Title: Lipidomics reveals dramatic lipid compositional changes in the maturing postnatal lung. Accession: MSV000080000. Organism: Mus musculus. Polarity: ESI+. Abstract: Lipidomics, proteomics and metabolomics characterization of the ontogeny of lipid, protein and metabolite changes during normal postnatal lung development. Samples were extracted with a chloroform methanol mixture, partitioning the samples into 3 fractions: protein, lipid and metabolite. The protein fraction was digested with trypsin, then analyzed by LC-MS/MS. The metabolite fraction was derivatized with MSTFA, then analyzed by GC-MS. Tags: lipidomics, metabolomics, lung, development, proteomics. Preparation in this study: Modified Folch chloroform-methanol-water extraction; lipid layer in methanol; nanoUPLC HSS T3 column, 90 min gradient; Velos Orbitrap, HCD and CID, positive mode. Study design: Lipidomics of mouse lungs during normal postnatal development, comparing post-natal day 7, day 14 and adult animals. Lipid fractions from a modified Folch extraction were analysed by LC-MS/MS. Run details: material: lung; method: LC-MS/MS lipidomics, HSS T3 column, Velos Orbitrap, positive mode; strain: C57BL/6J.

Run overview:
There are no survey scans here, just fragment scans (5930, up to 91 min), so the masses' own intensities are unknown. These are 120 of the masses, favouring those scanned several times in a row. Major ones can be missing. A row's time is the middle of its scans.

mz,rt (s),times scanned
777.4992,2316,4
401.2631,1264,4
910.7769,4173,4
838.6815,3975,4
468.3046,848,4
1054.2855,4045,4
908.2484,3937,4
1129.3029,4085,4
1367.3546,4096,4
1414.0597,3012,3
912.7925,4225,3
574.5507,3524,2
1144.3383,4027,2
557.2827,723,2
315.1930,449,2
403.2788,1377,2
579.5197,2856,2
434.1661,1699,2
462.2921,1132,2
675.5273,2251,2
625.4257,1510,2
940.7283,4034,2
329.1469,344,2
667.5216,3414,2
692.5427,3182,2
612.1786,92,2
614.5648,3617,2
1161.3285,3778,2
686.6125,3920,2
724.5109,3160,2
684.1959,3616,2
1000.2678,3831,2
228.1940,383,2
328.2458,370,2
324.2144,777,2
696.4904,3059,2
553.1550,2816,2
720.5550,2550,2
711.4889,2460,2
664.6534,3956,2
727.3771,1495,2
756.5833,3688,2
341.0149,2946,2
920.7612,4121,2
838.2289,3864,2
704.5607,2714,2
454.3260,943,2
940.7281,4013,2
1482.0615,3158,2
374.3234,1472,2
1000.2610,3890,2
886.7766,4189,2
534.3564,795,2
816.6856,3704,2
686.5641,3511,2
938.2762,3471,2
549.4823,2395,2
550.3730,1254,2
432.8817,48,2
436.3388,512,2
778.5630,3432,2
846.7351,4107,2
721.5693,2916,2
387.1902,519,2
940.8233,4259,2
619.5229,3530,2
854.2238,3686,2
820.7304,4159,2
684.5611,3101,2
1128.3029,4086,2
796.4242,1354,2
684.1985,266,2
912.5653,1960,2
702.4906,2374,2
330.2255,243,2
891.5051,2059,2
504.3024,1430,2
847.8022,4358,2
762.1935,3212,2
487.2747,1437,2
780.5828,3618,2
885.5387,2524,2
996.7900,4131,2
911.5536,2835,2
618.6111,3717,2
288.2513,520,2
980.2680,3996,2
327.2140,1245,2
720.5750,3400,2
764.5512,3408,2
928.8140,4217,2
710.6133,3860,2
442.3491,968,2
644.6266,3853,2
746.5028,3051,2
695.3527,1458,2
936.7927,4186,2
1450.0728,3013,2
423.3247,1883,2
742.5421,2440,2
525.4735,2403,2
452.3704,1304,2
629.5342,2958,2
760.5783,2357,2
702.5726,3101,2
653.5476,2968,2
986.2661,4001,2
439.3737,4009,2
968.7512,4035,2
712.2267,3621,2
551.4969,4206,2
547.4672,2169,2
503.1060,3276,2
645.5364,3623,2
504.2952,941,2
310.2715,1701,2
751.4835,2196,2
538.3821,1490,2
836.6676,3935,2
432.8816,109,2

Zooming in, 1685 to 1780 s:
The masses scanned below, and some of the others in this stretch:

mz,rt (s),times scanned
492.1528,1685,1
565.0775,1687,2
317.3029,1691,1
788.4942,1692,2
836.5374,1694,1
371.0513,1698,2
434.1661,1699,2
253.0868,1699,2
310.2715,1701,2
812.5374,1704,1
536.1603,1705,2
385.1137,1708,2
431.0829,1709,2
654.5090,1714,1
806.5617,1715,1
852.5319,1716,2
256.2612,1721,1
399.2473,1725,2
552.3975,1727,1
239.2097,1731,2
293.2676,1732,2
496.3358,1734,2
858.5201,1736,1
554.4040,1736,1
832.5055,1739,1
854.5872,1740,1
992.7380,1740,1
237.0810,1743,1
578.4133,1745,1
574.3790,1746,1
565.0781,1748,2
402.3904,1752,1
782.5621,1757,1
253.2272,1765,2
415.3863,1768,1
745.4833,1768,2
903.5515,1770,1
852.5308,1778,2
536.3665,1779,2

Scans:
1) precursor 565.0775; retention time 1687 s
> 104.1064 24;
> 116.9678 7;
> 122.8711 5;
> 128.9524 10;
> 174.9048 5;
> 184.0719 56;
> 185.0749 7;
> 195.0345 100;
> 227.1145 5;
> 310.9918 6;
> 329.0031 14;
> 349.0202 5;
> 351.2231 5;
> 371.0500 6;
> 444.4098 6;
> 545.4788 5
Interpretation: Tentative composition C16H27N2O16P2+. This scan alone may not settle the call. Confidence 0.70.
Ranked candidates for C16H26N2O16P2 [M+H]+:
- dTDP-D-glucose, Cc1cn(C2CC(O)C(COP(=O)(O)OP(=O)(O)OC3OC(CO)C(O)C(O)C3O)O2)c(=O)[nH]c1=O (0.23)
- other (0.77)
Peak formulas, by exact mass:
- 104.1064 = C5H14NO+
- 184.0719 = C5H15NO4P+
- 227.1145 = C7H20N2O4P+
- 310.9918 = C5H13O11P2+
- 329.0031 = C8H13NO9P2+•
- 371.0500 = C15H16O9P+

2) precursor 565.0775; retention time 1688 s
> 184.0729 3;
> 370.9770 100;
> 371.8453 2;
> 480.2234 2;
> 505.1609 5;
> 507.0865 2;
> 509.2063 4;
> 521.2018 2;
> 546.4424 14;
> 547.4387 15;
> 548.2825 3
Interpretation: Tentative composition C16H27N2O16P2+. This scan alone may not settle the call. Confidence 0.70.
Ranked candidates for C16H26N2O16P2 [M+H]+:
- dTDP-D-glucose, Cc1cn(C2CC(O)C(COP(=O)(O)OP(=O)(O)OC3OC(CO)C(O)C(O)C3O)O2)c(=O)[nH]c1=O (0.23)
- other (0.77)
Peak formulas, by exact mass:
- 370.9770 = C13H8O11P+

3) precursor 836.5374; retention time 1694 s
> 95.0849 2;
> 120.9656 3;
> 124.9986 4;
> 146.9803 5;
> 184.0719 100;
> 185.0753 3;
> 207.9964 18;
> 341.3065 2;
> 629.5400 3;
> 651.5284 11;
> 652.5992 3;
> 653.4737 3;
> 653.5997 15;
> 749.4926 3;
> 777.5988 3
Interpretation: Tentatively CCCc1oc(CCCCCCCCC(=O)OCC(COP(=O)([O-])OCC[N+](C)(C)C)OC(=O)CCCC=CCC=CCC=CCC=CCCCCCO)c(C)c1C or a related isomer (C46H78NO10P, [M+H]+). Confidence 0.51. Likely class: Glycerophospholipids.
Peak formulas, by exact mass:
- 184.0719 = C5H15NO4P+

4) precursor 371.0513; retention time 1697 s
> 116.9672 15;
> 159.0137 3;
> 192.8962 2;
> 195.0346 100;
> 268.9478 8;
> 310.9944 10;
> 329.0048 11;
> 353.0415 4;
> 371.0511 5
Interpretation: Reads as metal adduct ion. Confidence 0.78.

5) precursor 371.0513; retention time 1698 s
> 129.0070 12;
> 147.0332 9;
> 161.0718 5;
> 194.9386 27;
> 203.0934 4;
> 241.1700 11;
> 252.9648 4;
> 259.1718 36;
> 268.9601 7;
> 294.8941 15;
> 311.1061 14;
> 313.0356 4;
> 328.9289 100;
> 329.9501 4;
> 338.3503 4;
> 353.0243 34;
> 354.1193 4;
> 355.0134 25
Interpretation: Reads as metal adduct ion. This scan alone may not settle the call. Confidence 0.76.

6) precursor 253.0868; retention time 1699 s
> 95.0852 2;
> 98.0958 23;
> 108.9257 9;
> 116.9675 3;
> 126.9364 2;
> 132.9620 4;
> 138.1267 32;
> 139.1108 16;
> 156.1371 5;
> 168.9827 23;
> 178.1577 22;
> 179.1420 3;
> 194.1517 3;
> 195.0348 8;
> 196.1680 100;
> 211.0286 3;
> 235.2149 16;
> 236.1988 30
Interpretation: By mass alone: 139.1108 C9H15O+.

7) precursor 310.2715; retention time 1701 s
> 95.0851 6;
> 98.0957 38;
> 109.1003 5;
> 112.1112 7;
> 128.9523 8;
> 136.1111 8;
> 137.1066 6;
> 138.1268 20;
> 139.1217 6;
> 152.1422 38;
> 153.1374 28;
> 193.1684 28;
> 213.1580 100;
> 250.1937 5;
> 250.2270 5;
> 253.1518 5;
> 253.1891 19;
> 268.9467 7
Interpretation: Tentative composition C19H36NO2+. This scan alone may not settle the call.

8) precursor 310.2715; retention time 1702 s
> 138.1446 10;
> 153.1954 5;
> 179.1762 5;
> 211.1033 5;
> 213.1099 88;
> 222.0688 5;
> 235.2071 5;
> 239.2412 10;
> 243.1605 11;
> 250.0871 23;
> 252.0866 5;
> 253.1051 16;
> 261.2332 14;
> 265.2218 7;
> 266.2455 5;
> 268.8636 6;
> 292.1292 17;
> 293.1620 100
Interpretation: Tentative composition C19H36NO2+. Much of the strong signal is not assigned to this ion.

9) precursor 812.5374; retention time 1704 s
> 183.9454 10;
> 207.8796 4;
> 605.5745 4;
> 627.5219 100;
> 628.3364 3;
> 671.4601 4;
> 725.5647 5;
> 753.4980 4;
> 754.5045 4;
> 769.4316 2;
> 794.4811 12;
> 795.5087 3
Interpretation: Tentative composition C44H79NO10P+. Confidence 0.81. Likely class: Glycerophospholipids.

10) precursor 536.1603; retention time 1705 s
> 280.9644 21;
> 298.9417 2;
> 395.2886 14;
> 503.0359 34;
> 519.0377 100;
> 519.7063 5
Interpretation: Reads as siloxane background ion. This scan alone may not settle the call. Confidence 0.93.

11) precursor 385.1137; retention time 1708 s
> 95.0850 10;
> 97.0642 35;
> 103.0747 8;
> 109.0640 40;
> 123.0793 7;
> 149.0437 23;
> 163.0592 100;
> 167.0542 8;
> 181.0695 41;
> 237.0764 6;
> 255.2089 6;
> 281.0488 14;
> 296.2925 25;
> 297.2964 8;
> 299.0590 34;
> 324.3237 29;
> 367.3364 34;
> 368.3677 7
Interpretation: By mass alone: 109.0640 C7H9O+, 103.0747 C5H11O2+, 97.0642 C6H9O+, 95.0850 C7H11+.

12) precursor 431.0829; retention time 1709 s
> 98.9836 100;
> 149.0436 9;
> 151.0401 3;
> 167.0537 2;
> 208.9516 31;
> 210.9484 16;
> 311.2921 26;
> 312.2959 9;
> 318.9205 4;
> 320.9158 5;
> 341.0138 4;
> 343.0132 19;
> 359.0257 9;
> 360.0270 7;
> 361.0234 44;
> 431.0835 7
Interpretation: Reads as metal adduct ion. Confidence 0.52.

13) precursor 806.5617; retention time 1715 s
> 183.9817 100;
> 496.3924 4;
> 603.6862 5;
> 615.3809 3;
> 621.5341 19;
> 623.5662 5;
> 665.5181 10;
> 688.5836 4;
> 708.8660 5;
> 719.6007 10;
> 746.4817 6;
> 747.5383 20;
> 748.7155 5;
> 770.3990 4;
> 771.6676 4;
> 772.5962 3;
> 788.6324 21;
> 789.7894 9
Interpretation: Tentative composition C46H81NO8P+. Much of the strong signal is not assigned to this ion.

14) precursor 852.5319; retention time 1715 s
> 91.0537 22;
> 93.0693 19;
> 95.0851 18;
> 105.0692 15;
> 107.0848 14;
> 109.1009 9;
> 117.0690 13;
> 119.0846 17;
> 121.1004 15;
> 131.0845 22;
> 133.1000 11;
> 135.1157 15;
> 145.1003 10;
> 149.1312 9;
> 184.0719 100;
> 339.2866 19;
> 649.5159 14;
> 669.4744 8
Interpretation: Tentatively the lipid PS 40:6;O (C46H78NO11P, [M+H]+). Confidence 0.69.
Peak formulas, by exact mass:
- 91.0537 = C7H7+
- 93.0693 = C7H9+
- 95.0851 = C7H11+
- 105.0692 = C8H9+
- 107.0848 = C8H11+
- 109.1009 = C8H13+
- 117.0690 = C9H9+
- 119.0846 = C9H11+
- 121.1004 = C9H13+
- 131.0845 = C10H11+
- 133.1000 = C10H13+
- 135.1157 = C10H15+
- 145.1003 = C11H13+
- 149.1312 = C11H17+
- 184.0719 = C5H15NO4P+
- 339.2866 = C21H39O3+
- 649.5159 = C43H69O4+

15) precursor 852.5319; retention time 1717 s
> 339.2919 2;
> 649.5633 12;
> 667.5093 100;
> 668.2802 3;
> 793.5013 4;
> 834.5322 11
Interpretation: Tentative composition C46H79NO11P+. This scan alone may not settle the call. Confidence 0.70.
Peak formulas, by exact mass:
- 667.5093 = C39H71O8+

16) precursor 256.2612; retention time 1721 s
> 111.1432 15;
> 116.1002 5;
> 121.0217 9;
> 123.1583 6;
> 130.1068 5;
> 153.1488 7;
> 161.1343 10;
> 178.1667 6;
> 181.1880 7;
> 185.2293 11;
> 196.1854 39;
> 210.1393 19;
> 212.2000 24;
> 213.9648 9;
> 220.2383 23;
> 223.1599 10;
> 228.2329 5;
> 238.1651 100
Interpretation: Tentative composition C16H34NO+. Much of the strong signal is not assigned to this ion.

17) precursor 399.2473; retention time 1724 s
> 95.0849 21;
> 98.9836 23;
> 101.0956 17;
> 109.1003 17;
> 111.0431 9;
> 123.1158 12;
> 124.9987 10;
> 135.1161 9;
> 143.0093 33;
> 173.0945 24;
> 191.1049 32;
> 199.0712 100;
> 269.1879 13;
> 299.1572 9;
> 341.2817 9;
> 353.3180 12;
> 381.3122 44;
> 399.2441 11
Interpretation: Tentatively Tri(butoxyethyl)phosphate, CCCCOCCOP(=O)(OCCOCCCC)OCCOCCCC (C18H39O7P, [M+H]+). Confidence 0.58. Likely class: Organic phosphoric acids and derivatives.
Ranked candidates for C18H39O7P [M+H]+:
- Tri(butoxyethyl)phosphate, CCCCOCCOP(=O)(OCCOCCCC)OCCOCCCC (0.63)
- tris[1-(2-methylpropoxy)ethyl] phosphate, CC(C)COC(C)OP(=O)(OC(C)OCC(C)C)OC(C)OCC(C)C (0.12)
- other (0.25)
Peak formulas, by exact mass:
- 95.0849 = C7H11+
- 98.9836 = H4O4P+
- 101.0956 = C6H13O+
- 109.1003 = C8H13+
- 111.0431 = C6H7O2+
- 123.1158 = C9H15+
- 124.9987 = C2H6O4P+
- 135.1161 = C10H15+
- 143.0093 = C2H8O5P+
- 173.0945 = C12H13O+
- 191.1049 = C12H15O2+
- 199.0712 = C6H16O5P+
- 399.2441 = C18H40O7P+ (precursor)

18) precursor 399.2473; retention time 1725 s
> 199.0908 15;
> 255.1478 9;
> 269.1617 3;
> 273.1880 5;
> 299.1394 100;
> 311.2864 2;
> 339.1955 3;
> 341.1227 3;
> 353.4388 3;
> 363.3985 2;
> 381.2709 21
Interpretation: Tentative composition C18H40O7P+. This scan alone may not settle the call. Much of the strong signal is not assigned to this ion.

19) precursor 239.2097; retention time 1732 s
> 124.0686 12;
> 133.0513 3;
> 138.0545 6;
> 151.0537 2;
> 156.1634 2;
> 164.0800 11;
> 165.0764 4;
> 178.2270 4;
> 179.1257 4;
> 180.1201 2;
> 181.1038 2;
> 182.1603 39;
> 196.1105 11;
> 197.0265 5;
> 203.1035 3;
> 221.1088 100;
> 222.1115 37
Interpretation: Ion formula C14H27N2O+; adduct and structure open. This scan alone may not settle the call. Much of the strong signal is not assigned to this ion.

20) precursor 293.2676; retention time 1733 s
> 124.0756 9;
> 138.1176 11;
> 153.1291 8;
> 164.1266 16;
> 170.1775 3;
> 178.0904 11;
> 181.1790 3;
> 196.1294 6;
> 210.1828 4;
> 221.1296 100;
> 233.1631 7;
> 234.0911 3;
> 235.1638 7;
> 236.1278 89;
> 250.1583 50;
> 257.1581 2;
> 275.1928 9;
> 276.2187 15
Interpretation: Ion formula C17H33N4+; adduct and structure open. This scan alone may not settle the call. Much of the strong signal is not assigned to this ion.

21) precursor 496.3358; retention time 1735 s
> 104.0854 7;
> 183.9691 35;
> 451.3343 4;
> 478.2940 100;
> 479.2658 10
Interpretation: Tentative composition C24H51NO7P+. Much of the strong signal is not assigned to this ion.

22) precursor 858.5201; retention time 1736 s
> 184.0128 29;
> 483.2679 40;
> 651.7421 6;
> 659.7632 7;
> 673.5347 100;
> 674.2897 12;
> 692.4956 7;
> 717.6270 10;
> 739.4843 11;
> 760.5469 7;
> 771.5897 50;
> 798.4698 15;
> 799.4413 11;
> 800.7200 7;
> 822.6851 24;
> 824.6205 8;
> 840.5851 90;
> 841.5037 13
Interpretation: Tentative composition C46H78NNaO10P+. This ion alone may not settle the call.

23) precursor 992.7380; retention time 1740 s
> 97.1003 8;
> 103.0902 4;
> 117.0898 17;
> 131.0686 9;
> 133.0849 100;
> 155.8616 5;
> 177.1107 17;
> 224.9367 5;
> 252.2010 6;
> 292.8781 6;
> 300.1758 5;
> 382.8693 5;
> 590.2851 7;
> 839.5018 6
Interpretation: By mass alone: 133.0849 C6H13O3+, 97.1003 C7H13+.

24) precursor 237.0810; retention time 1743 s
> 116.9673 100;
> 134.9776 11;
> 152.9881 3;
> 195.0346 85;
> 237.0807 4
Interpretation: Reads as inorganic or metal-containing ion. Confidence 0.93.

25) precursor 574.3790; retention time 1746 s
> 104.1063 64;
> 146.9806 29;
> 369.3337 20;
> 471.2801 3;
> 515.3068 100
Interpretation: Neutral losses: C3H9N to 515.3068. Formula candidates: C28H58NNaO7P+ 0.86. The first would be C28H58NO7P as [M+Na]+. Assuming C28H58NNaO7P+: fragments: 515.3068 C25H49NaO7P+, 369.3337 C23H45O3+, 146.9806 C2H5NaO4P+, 104.1063 C5H14NO+. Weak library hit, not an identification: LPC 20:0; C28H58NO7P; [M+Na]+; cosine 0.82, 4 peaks.

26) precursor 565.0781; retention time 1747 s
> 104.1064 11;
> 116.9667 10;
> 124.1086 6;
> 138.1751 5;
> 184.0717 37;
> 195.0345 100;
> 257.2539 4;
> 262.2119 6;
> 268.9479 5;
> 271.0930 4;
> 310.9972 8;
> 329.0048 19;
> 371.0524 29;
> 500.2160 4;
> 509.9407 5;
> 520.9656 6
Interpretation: Tentatively dTDP-D-glucose, Cc1cn(C2CC(O)C(COP(=O)(O)OP(=O)(O)OC3OC(CO)C(O)C(O)C3O)O2)c(=O)[nH]c1=O or a related isomer (C16H26N2O16P2, [M+H]+). This scan alone may not settle the call. Confidence 0.51.
Ranked candidates for C16H26N2O16P2 [M+H]+:
- dTDP-D-glucose, Cc1cn(C2CC(O)C(COP(=O)(O)OP(=O)(O)OC3OC(CO)C(O)C(O)C3O)O2)c(=O)[nH]c1=O (0.27)
- other (0.73)
Peak formulas, by exact mass:
- 104.1064 = C5H14NO+
- 184.0717 = C5H15NO4P+
- 271.0930 = C9H20O7P+
- 310.9972 = C7H7N2O12+
- 371.0524 = C14H17N2O6P2+

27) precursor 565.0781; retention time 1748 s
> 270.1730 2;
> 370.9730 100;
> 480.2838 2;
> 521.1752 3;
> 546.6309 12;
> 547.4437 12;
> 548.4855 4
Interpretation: Tentatively dTDP-D-glucose, Cc1cn(C2CC(O)C(COP(=O)(O)OP(=O)(O)OC3OC(CO)C(O)C(O)C3O)O2)c(=O)[nH]c1=O or a related isomer (C16H26N2O16P2, [M+H]+). Confidence 0.57.
Ranked candidates for C16H26N2O16P2 [M+H]+:
- dTDP-D-glucose, Cc1cn(C2CC(O)C(COP(=O)(O)OP(=O)(O)OC3OC(CO)C(O)C(O)C3O)O2)c(=O)[nH]c1=O (0.34)
- other (0.66)
Peak formulas, by exact mass:
- 370.9730 = C8H8N2O13P+

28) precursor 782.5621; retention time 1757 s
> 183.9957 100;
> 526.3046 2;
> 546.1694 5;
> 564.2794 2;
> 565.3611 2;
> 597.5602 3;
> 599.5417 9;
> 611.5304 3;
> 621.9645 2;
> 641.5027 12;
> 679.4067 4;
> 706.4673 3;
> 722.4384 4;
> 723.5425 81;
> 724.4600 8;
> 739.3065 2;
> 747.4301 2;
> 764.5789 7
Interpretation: Tentative composition C44H81NO8P+.

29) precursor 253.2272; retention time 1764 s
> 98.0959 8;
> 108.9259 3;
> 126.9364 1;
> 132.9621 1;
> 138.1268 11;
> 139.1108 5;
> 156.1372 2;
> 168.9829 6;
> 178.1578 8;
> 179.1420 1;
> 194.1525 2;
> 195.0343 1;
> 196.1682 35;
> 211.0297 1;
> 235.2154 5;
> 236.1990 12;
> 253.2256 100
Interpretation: C15H29N2O+; most likely C15H28N2O as [M+H]+. No structure assigned. Confidence 0.72.
Peak formulas, by exact mass:
- 98.0959 = C6H12N+
- 138.1268 = C9H16N+
- 139.1108 = C9H15O+
- 156.1372 = C9H18NO+
- 178.1578 = C12H20N+
- 194.1525 = C12H20NO+
- 196.1682 = C12H22NO+
- 235.2154 = C15H27N2+
- 236.1990 = C15H26NO+
- 253.2256 = C15H29N2O+ (precursor)

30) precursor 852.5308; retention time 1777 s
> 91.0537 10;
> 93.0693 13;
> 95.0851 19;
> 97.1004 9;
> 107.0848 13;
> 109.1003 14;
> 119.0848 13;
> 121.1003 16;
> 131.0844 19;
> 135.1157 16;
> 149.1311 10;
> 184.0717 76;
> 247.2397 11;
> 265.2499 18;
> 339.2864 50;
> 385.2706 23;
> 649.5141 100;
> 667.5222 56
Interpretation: C46H79NO11P+; most likely C46H78NO11P as [M+H]+. No structure assigned. Confidence 0.84.
Peak formulas, by exact mass:
- 91.0537 = C7H7+
- 93.0693 = C7H9+
- 95.0851 = C7H11+
- 97.1004 = C7H13+
- 107.0848 = C8H11+
- 109.1003 = C8H13+
- 119.0848 = C9H11+
- 121.1003 = C9H13+
- 131.0844 = C10H11+
- 135.1157 = C10H15+
- 149.1311 = C11H17+
- 184.0717 = C5H15NO4P+
- 247.2397 = C18H31+
- 265.2499 = C18H33O+
- 339.2864 = C21H39O3+

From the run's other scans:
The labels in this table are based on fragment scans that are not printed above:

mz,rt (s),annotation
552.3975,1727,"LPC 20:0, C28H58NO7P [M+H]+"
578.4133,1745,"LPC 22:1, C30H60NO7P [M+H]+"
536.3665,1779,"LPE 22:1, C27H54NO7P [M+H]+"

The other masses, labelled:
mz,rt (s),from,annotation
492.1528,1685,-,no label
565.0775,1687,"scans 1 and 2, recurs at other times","tentatively C16H27N2O16P2+ (perhaps background, or a peak's tail)"
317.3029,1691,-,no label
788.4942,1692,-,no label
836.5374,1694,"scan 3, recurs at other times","tentatively CCCc1oc(CCCCCCCCC(=O)OCC(COP(=O)([O-])OCC[N+](C)(C)C)OC(=O)CCCC=CCC=CCC=CCC=CCCCCCO)c(C)c1C or an isomer, C46H78NO10P [M+H]+ (perhaps background, or a peak's tail)"
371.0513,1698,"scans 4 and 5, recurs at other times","probably a metal adduct ion (perhaps background, or a peak's tail)"
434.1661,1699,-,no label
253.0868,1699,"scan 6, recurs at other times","no label (perhaps background, or a peak's tail)"
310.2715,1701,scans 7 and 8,tentatively C19H36NO2+
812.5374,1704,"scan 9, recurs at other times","tentatively C44H79NO10P+ (perhaps background, or a peak's tail)"
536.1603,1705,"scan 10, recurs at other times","probably a siloxane background ion (perhaps background, or a peak's tail)"
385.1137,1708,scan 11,no label
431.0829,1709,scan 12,probably a metal adduct ion
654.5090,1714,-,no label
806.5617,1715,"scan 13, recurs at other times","tentatively C46H81NO8P+ (the spectrum may be mixed) (perhaps background, or a peak's tail)"
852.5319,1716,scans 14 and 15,"tentatively PS 40:6;O, C46H78NO11P [M+H]+"
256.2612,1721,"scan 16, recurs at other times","tentatively C16H34NO+ (the spectrum may be mixed) (perhaps background, or a peak's tail)"
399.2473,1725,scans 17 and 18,"tentatively Tri(butoxyethyl)phosphate, C18H39O7P [M+H]+, usually a lab contaminant"
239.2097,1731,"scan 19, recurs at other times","probably C14H27N2O+ (the spectrum may be mixed) (perhaps background, or a peak's tail)"
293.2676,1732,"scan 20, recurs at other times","probably C17H33N4+ (the spectrum may be mixed) (perhaps background, or a peak's tail)"
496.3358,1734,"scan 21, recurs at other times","tentatively C24H51NO7P+ (the spectrum may be mixed) (perhaps background, or a peak's tail)"
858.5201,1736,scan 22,tentatively C46H78NNaO10P+
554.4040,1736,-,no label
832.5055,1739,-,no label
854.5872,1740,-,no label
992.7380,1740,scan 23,no label
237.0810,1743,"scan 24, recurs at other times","probably an inorganic or metal-containing ion (perhaps background, or a peak's tail)"
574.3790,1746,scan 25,no label
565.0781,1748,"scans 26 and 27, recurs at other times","tentatively dTDP-D-glucose or an isomer, C16H26N2O16P2 [M+H]+ (perhaps background, or a peak's tail)"
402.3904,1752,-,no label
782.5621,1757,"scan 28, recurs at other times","tentatively C44H81NO8P+ (perhaps background, or a peak's tail)"
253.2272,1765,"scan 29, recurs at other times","probably C15H28N2O [M+H]+ (perhaps background, or a peak's tail)"
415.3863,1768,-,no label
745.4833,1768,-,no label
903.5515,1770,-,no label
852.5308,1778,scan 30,probably C46H78NO11P [M+H]+